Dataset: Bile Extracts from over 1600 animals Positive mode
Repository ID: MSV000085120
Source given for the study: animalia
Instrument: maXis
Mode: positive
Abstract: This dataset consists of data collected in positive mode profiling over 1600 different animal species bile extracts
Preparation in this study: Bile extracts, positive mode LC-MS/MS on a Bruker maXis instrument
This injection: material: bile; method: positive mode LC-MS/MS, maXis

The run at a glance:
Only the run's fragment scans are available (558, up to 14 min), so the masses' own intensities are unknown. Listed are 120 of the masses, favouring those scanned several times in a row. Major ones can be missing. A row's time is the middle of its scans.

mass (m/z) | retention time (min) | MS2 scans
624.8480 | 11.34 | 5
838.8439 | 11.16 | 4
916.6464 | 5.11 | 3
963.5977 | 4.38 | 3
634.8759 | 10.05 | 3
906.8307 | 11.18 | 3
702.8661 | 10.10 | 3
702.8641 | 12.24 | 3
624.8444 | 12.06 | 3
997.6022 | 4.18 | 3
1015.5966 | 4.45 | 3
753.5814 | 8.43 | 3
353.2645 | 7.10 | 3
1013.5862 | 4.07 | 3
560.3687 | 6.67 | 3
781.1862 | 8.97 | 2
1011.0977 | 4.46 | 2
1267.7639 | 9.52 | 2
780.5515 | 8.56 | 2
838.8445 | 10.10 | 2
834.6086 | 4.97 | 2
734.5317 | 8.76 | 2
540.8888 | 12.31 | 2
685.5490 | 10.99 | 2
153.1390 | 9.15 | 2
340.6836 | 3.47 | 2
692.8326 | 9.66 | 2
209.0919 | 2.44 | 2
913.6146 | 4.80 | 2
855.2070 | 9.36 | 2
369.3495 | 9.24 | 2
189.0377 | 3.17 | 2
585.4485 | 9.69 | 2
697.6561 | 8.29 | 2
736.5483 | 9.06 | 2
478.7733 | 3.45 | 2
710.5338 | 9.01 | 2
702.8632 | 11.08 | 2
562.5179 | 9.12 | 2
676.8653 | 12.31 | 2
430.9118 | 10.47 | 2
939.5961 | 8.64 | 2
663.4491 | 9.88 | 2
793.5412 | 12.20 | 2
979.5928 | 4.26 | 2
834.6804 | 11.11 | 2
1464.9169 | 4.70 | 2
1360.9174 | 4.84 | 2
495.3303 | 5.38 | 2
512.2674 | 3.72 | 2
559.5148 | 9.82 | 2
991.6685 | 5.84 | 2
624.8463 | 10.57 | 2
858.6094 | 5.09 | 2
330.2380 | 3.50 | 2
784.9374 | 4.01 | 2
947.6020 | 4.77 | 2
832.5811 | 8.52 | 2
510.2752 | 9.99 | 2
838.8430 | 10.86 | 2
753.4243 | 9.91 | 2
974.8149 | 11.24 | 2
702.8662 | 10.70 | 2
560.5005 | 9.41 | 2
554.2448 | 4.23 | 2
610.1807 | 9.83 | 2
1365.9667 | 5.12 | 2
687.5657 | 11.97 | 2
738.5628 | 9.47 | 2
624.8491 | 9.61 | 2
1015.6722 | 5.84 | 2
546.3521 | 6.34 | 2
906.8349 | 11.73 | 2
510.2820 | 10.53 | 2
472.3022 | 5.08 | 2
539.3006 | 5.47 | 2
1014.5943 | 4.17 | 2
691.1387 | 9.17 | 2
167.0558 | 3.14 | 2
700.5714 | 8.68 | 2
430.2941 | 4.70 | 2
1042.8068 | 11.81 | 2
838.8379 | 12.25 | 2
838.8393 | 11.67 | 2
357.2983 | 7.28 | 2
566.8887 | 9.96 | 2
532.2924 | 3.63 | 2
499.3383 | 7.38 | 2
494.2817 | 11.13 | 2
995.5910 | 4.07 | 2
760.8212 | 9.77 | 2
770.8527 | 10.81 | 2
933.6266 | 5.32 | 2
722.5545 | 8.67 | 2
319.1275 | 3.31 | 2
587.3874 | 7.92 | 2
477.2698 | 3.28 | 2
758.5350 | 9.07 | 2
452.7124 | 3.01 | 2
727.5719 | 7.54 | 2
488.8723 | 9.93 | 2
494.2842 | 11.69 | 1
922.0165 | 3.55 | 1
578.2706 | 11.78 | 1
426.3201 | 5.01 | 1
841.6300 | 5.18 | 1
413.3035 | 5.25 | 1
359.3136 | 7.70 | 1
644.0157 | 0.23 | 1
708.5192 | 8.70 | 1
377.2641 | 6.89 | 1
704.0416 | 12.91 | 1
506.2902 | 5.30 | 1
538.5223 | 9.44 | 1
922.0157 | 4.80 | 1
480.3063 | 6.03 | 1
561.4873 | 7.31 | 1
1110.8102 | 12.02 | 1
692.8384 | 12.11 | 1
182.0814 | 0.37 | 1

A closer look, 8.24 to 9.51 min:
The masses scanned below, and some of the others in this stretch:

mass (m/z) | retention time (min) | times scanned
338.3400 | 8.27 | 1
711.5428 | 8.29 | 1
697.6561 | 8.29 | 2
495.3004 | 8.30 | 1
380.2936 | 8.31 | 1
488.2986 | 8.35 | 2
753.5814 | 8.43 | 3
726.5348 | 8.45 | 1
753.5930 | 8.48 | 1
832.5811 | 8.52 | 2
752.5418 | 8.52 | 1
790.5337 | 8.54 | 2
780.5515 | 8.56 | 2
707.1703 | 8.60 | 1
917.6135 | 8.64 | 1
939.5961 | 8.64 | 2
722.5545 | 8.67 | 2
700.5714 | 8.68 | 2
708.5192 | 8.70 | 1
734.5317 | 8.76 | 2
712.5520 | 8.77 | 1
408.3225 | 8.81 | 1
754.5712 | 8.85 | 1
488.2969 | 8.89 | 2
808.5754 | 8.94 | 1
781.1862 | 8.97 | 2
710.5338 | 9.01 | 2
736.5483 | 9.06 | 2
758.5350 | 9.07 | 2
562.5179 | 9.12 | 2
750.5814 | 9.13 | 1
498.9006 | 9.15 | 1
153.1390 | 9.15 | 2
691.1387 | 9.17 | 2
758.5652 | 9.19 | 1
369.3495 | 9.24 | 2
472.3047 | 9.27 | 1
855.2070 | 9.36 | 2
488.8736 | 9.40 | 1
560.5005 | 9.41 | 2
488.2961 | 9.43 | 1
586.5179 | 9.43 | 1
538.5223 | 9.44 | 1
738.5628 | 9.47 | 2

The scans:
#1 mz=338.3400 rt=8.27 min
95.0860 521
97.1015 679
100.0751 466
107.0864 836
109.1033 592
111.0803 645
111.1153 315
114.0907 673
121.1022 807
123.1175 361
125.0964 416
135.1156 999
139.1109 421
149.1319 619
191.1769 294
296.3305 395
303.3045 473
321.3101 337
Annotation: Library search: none. Formula: undetermined. Mass differences fit H2O + NH3 to 303.3045, C2H2O to 296.3305. By mass alone: 125.0964 C8H13O+, 123.1175 C9H15+, 97.1015 C7H13+, 95.0860 C7H11+.

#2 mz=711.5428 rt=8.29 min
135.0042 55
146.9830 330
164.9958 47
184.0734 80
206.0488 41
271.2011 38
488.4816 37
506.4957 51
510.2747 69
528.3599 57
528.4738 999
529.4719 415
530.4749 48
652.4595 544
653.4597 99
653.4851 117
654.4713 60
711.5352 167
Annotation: Ion formula probably C40H76N2O6P+. A better scan would help confirm this.

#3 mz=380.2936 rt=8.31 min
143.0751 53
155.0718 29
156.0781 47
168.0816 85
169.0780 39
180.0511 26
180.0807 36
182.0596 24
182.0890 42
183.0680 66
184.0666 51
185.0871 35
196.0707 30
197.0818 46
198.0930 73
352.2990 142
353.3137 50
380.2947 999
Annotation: Ion formula probably C26H38NO+.

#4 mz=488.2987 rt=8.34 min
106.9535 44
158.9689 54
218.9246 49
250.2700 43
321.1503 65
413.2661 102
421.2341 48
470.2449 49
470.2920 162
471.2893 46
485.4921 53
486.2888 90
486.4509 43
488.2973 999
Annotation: Ion formula probably C26H43NNaO6+. A better scan would help confirm this.

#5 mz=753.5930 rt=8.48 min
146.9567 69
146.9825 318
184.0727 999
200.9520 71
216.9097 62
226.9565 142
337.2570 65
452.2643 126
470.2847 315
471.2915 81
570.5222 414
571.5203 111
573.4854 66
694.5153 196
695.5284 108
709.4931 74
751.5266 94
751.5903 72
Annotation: Ion formula probably C43H82N2O6P+. A better scan would help confirm this.
Fragment ions: 694.5153 = C40H73NO6P+; 570.5222 = C38H68NO2+; 184.0727 = C5H15NO4P+

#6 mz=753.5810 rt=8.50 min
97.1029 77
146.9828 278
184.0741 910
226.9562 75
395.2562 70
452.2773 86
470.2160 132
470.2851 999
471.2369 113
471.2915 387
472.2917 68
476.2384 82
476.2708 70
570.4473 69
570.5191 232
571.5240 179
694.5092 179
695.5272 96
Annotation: Ion formula probably C41H83N2NaO6P+. A better scan would help confirm this.
Fragment ions: 694.5092 = C38H74NNaO6P+; 570.5191 = C36H69NNaO2+; 146.9828 = C4H4O4P+

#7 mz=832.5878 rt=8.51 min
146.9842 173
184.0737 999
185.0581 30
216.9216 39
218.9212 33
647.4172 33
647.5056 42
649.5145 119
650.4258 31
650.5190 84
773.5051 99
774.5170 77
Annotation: Likely the lipid PC 40:7 (C48H82NO8P, [M+H]+). A better scan would help confirm this.
Fragment ions: 773.5051 = C45H74O8P+; 184.0737 = C5H15NO4P+; 146.9842 = C4H4O4P+

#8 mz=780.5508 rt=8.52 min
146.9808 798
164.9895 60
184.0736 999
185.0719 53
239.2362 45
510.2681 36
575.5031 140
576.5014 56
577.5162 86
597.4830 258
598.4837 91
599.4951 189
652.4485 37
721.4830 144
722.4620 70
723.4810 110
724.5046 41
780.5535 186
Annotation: Ion formula probably C42H80NNaO8P+. Likely class: Glycerophospholipids.
Fragment ions: 780.5535 = precursor; 723.4810 = C38H71NNaO8P+•; 239.2362 = C16H31O+; 146.9808 = C2H5NaO4P+

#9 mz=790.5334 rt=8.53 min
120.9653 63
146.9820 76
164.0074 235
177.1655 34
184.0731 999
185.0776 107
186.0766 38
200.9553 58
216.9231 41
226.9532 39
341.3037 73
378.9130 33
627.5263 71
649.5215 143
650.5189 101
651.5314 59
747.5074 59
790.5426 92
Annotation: Composition C45H77NO8P+; not identified further. Likely class: Glycerophospholipids. A better scan would help confirm this.
Fragment ions: 790.5426 = precursor; 651.5314 = C43H71O4+; 649.5215 = C43H69O4+; 341.3037 = C21H41O3+; 184.0731 = C5H15NO4P+

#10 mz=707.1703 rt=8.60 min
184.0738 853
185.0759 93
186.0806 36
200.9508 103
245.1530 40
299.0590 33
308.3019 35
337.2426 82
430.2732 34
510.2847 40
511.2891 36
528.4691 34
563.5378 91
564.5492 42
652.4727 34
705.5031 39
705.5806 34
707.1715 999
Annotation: Likely siloxane background ion. A better scan would help confirm this.

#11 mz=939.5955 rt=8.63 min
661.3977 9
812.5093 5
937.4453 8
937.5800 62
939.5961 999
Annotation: Ion formula probably C51H88O13P+. A better scan would help confirm this.

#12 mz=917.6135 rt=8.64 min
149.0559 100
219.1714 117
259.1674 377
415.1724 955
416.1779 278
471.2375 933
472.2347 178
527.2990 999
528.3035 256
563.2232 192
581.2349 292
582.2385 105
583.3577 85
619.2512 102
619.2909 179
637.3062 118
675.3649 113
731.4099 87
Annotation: [M+H]+ of C56H84O10, probably CC(C)(C)c1cc(CCC(=O)OCC(CO)(COC(=O)CCc2cc(C(C)(C)C)c(O)c(C(C)(C)C)c2)COC(=O)CCc2cc(C(C)(C)C)c(O)c(C(C)(C)C)c2)cc(C(C)(C)C)c1O.
Possible structures for C56H84O10 [M+H]+ (probability): CC(C)(C)c1cc(CCC(=O)OCC(CO)(COC(=O)CCc2cc(C(C)(C)C)c(O)c(C(C)(C)C)c2)COC(=O)CCc2cc(C(C)(C)C)c(O)c(C(C)(C)C)c2)cc(C(C)(C)C)c1O, p=70%; none of these, p=30%
Fragment ions: 731.4099 = C44H59O9+; 619.2909 = C36H43O9+; 581.2349 = C32H37O10+; 563.2232 = C32H35O9+; 527.2990 = C31H43O7+; 471.2375 = C27H35O7+; 415.1724 = C23H27O7+; 259.1674 = C17H23O2+

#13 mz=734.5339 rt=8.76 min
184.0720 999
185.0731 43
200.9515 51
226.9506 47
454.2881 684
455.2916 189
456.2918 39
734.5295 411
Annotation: Ion formula probably C39H77NO9P+. A better scan would help confirm this.
Possible structures for C39H77NO9P [M]+ (probability): C=COCCCCCCCCCCCCC(=O)OC(COC(=O)CCCCCCCCCCCCCCC)COP(=O)(O)OCC[N+](C)(C)C, p=10%; none of these, p=90%
Fragment ions: 734.5295 = precursor; 184.0720 = C5H15NO4P+

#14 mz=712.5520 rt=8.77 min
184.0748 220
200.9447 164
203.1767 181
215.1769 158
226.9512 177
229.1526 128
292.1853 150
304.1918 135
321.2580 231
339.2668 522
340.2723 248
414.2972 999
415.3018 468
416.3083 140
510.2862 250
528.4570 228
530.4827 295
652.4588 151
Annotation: [M+H]+ of C44H73NO6; a weak lead is CCCCCC=CCC=CCCCCCCCC(=O)OC1CCC2(C)C(CCC3C2CC(O)C2(C)C(C(C)CCC(=O)NCC(=O)O)CCC32)C1 or something close to it. Likely class: Steroids and steroid derivatives. A better scan would help confirm this.
Fragment ions: 530.4827 = C39H62+•; 339.2668 = C24H35O+; 321.2580 = C24H33+; 304.1918 = C18H26NO3+; 184.0748 = C12H10NO+

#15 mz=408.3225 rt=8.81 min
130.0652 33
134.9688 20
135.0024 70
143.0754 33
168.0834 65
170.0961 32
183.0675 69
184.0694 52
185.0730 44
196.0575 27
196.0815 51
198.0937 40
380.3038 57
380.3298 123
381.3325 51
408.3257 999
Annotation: Ion formula probably C21H47NO4P+.

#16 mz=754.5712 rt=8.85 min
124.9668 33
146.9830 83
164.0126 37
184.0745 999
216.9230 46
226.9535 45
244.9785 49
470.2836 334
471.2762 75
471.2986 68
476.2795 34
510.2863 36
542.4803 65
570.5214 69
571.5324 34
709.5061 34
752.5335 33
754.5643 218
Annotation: Ion formula probably C43H81NO7P+.
Fragment ions: 754.5643 = precursor; 570.5214 = C38H68NO2+; 146.9830 = C4H4O4P+

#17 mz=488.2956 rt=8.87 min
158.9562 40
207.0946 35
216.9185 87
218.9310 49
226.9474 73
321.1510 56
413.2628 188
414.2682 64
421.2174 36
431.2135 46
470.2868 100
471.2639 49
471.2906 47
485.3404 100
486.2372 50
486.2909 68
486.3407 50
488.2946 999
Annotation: [M+Na]+ of C26H43NO6; a weak lead is glycocholic acid, CC(CCC(=O)NCC(=O)O)C1CCC2C3C(O)CC4CC(O)CCC4(C)C3CC(O)C12C or something close to it.

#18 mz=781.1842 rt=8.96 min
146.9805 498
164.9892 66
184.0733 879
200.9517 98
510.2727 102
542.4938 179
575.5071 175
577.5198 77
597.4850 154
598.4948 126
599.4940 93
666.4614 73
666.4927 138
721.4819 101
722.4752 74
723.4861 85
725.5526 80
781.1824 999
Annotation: Likely siloxane background ion. A better scan would help confirm this.

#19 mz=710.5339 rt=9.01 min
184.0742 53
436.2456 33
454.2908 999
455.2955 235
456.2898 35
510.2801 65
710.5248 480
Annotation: Ion C42H73NNaO6+, likely [M+Na]+ of C42H73NO6; structure open. Likely class: Steroids and steroid derivatives. A better scan would help confirm this.
Possible structures for C42H73NO6 [M+Na]+ (probability): CCCCCCCCCCCCCCCC(=O)OC1CCC2(C)C(CCC3C2CC(O)C2(C)C(C(C)CCC(=O)NCC(=O)O)CCC32)C1, p=32%; CCCCCCCCCCCCCCCC(=O)OC1CCC2(C)C(C1)CC(O)C1C2CCC2(C)C(C(C)CCC(=O)NCC(=O)O)CCC12 (in silico), p=9%; CCCCCCCCCCCCCCCC(=O)OC1CC2CC(O)CCC2(C)C2CCC3(C)C(C(C)CCC(=O)NCC(=O)O)CCC3C12 (in silico), p=3%; none of these, p=56%
Fragment ions: 710.5248 = precursor; 454.2908 = C26H41NNaO4+

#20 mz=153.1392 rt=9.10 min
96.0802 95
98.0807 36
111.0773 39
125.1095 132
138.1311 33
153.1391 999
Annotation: Ion formula probably C9H17N2+. A better scan would help confirm this.

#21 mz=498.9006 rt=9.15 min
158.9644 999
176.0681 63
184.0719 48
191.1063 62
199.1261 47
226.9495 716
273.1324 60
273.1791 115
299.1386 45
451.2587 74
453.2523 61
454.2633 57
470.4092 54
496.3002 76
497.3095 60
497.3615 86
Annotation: Likely salt cluster ion.

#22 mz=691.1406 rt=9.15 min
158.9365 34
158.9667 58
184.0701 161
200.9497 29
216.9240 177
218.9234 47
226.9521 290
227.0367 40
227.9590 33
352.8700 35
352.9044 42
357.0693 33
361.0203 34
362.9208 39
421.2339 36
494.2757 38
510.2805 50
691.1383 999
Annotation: Likely inorganic or metal-containing ion. A better scan would help confirm this.

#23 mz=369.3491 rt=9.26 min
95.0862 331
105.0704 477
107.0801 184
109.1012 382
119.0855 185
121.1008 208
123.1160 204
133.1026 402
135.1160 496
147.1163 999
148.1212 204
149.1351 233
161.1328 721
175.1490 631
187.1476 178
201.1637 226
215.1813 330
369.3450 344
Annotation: Ion C27H45+, likely [M+H-2H2O]+ of C27H48O2; structure open. Likely class: Steroids and steroid derivatives.
Possible structures for C27H48O2 [M+H-2H2O]+ (probability): 5-beta-cholestan-3-beta,6-beta-diol, CC(C)CCCC(C)C1CCC2C3CC(O)C4CC(O)CCC4(C)C3CCC12C, p=13%; CC(C)CCCC(C)C1CCC2C3CCC4CC(O)CC(O)C4(C)C3CCC12C, p=6%; 5beta-cholestane-3alpha,7alpha-diol, CC(C)CCCC(C)C1CCC2C3C(O)CC4CC(O)CCC4(C)C3CCC12C, p=5%; 5alpha-Hydroxycholesterol, CC(C)CCCC(C)C1CCC2C3CCC4(O)CC(O)CCC4(C)C3CCC12C, p=5%; none of these, p=71%
Fragment ions: 201.1637 = C15H21+; 187.1476 = C14H19+; 161.1328 = C12H17+; 147.1163 = C11H15+; 135.1160 = C10H15+; 123.1160 = C9H15+; 121.1008 = C9H13+; 119.0855 = C9H11+; 109.1012 = C8H13+; 105.0704 = C8H9+; 95.0862 = C7H11+

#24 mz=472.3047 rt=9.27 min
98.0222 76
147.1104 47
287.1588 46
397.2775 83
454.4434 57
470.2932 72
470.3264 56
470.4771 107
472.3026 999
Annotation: Ion formula probably C26H43NNaO5+. A better scan would help confirm this.

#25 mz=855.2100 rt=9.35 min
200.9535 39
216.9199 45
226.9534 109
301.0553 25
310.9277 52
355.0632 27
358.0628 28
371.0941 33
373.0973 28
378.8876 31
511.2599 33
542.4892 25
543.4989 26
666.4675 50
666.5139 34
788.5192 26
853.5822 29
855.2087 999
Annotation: Ion formula probably C42H40NaO18+. A better scan would help confirm this.

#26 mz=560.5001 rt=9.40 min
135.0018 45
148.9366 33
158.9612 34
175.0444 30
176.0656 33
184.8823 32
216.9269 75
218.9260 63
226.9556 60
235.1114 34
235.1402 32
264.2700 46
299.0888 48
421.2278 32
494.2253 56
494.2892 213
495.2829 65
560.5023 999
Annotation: Ion formula probably C36H66NO3+. A better scan would help confirm this.

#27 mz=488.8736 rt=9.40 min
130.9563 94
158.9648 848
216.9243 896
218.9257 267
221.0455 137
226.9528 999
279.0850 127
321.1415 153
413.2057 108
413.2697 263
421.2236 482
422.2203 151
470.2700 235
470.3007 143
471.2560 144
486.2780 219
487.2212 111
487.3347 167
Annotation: Likely inorganic or metal-containing ion.

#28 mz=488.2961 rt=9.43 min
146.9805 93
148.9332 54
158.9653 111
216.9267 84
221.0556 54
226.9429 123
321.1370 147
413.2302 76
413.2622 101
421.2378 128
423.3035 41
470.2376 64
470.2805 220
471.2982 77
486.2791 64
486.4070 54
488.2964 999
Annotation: Ion formula probably C26H43NNaO6+.

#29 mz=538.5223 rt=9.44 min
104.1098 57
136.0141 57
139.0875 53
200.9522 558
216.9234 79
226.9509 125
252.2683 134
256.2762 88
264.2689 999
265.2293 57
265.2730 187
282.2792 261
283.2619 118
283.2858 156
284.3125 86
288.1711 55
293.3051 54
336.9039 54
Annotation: Likely the lipid Cer 34:1;O2 (C34H67NO3, [M+H]+).
Fragment ions: 283.2619 = C18H35O2+; 282.2792 = C18H36NO+; 264.2689 = C18H34N+; 252.2683 = C17H34N+

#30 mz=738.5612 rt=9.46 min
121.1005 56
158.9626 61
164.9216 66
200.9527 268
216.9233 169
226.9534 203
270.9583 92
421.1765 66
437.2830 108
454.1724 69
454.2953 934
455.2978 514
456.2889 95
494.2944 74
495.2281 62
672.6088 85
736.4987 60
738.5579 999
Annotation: Composition C44H77NNaO6+; not identified further. A better scan would help confirm this.

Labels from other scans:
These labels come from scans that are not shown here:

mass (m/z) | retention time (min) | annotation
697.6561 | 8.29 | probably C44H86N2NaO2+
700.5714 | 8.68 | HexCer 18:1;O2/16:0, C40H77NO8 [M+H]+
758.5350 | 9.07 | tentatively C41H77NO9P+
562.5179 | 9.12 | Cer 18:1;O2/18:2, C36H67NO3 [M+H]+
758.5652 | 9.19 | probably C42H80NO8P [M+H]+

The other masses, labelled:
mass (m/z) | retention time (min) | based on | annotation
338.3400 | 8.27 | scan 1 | unassigned
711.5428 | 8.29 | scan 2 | tentatively C40H76N2O6P+
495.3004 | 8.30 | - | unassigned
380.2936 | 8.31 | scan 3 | tentatively C26H38NO+
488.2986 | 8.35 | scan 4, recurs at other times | tentatively C26H43NNaO6+ (perhaps background, or a peak's tail)
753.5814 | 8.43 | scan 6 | tentatively C41H83N2NaO6P+
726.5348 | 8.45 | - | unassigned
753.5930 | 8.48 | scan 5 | tentatively C43H82N2O6P+
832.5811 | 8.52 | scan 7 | likely PC 40:7, C48H82NO8P [M+H]+
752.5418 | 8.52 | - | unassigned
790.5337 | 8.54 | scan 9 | probably C45H77NO8P+
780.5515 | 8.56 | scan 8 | tentatively C42H80NNaO8P+
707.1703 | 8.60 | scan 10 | probably a siloxane background ion
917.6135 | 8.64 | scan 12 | likely CC(C)(C)c1cc(CCC(=O)OCC(CO)(COC(=O)CCc2cc(C(C)(C)C)c(O)c(C(C)(C)C)c2)COC(=O)CCc2cc(C(C)(C)C)c(O)c(C(C)(C)C)c2)cc(C(C)(C)C)c1O, C56H84O10 [M+H]+, usually a lab contaminant
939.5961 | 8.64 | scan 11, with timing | tentatively C51H88O13P+, though it may just be [M+Na]+ of the molecule that gives 917.6135 (C56H84O10), usually a lab contaminant
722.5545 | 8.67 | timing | probably [M+Na]+ of the molecule that gives 700.5714 (HexCer 18:1;O2/16:0)
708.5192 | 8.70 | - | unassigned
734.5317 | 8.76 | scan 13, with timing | tentatively C39H77NO9P+, though it may just be [M+Na]+ of the molecule that gives 712.5520 (C44H73NO6)
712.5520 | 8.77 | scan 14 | tentatively CCCCCC=CCC=CCCCCCCCC(=O)OC1CCC2(C)C(CCC3C2CC(O)C2(C)C(C(C)CCC(=O)NCC(=O)O)CCC32)C1 or an isomer, C44H73NO6 [M+H]+
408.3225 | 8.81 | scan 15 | tentatively C21H47NO4P+
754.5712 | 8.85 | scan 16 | tentatively C43H81NO7P+
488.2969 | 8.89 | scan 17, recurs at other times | tentatively glycocholic acid or an isomer, C26H43NO6 [M+Na]+ (perhaps background, or a peak's tail)
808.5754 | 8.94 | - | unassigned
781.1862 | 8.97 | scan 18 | probably a siloxane background ion
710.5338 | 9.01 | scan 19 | probably C42H73NO6 [M+Na]+
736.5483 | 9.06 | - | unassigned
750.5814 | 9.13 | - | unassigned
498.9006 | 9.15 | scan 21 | probably a salt cluster ion
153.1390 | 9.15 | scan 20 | tentatively C9H17N2+
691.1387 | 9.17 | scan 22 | probably an inorganic or metal-containing ion
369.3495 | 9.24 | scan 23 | probably C27H48O2 [M+H-2H2O]+
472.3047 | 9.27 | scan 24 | tentatively C26H43NNaO5+
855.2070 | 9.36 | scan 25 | tentatively C42H40NaO18+
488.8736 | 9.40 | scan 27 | probably an inorganic or metal-containing ion
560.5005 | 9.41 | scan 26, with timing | tentatively C36H66NO3+, though it may just be [M+Na]+ of the molecule that gives 538.5223 (likely Cer 34:1;O2)
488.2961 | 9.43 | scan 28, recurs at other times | tentatively C26H43NNaO6+ (perhaps background, or a peak's tail)
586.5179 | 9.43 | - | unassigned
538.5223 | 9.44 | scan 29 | likely Cer 34:1;O2, C34H67NO3 [M+H]+
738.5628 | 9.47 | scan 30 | probably C44H77NNaO6+

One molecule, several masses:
- At 8.68 min, 2 masses probably come from one molecule, HexCer 18:1;O2/16:0 (C40H77NO8): 700.5714 [M+H]+ and 722.5545 [M+Na]+.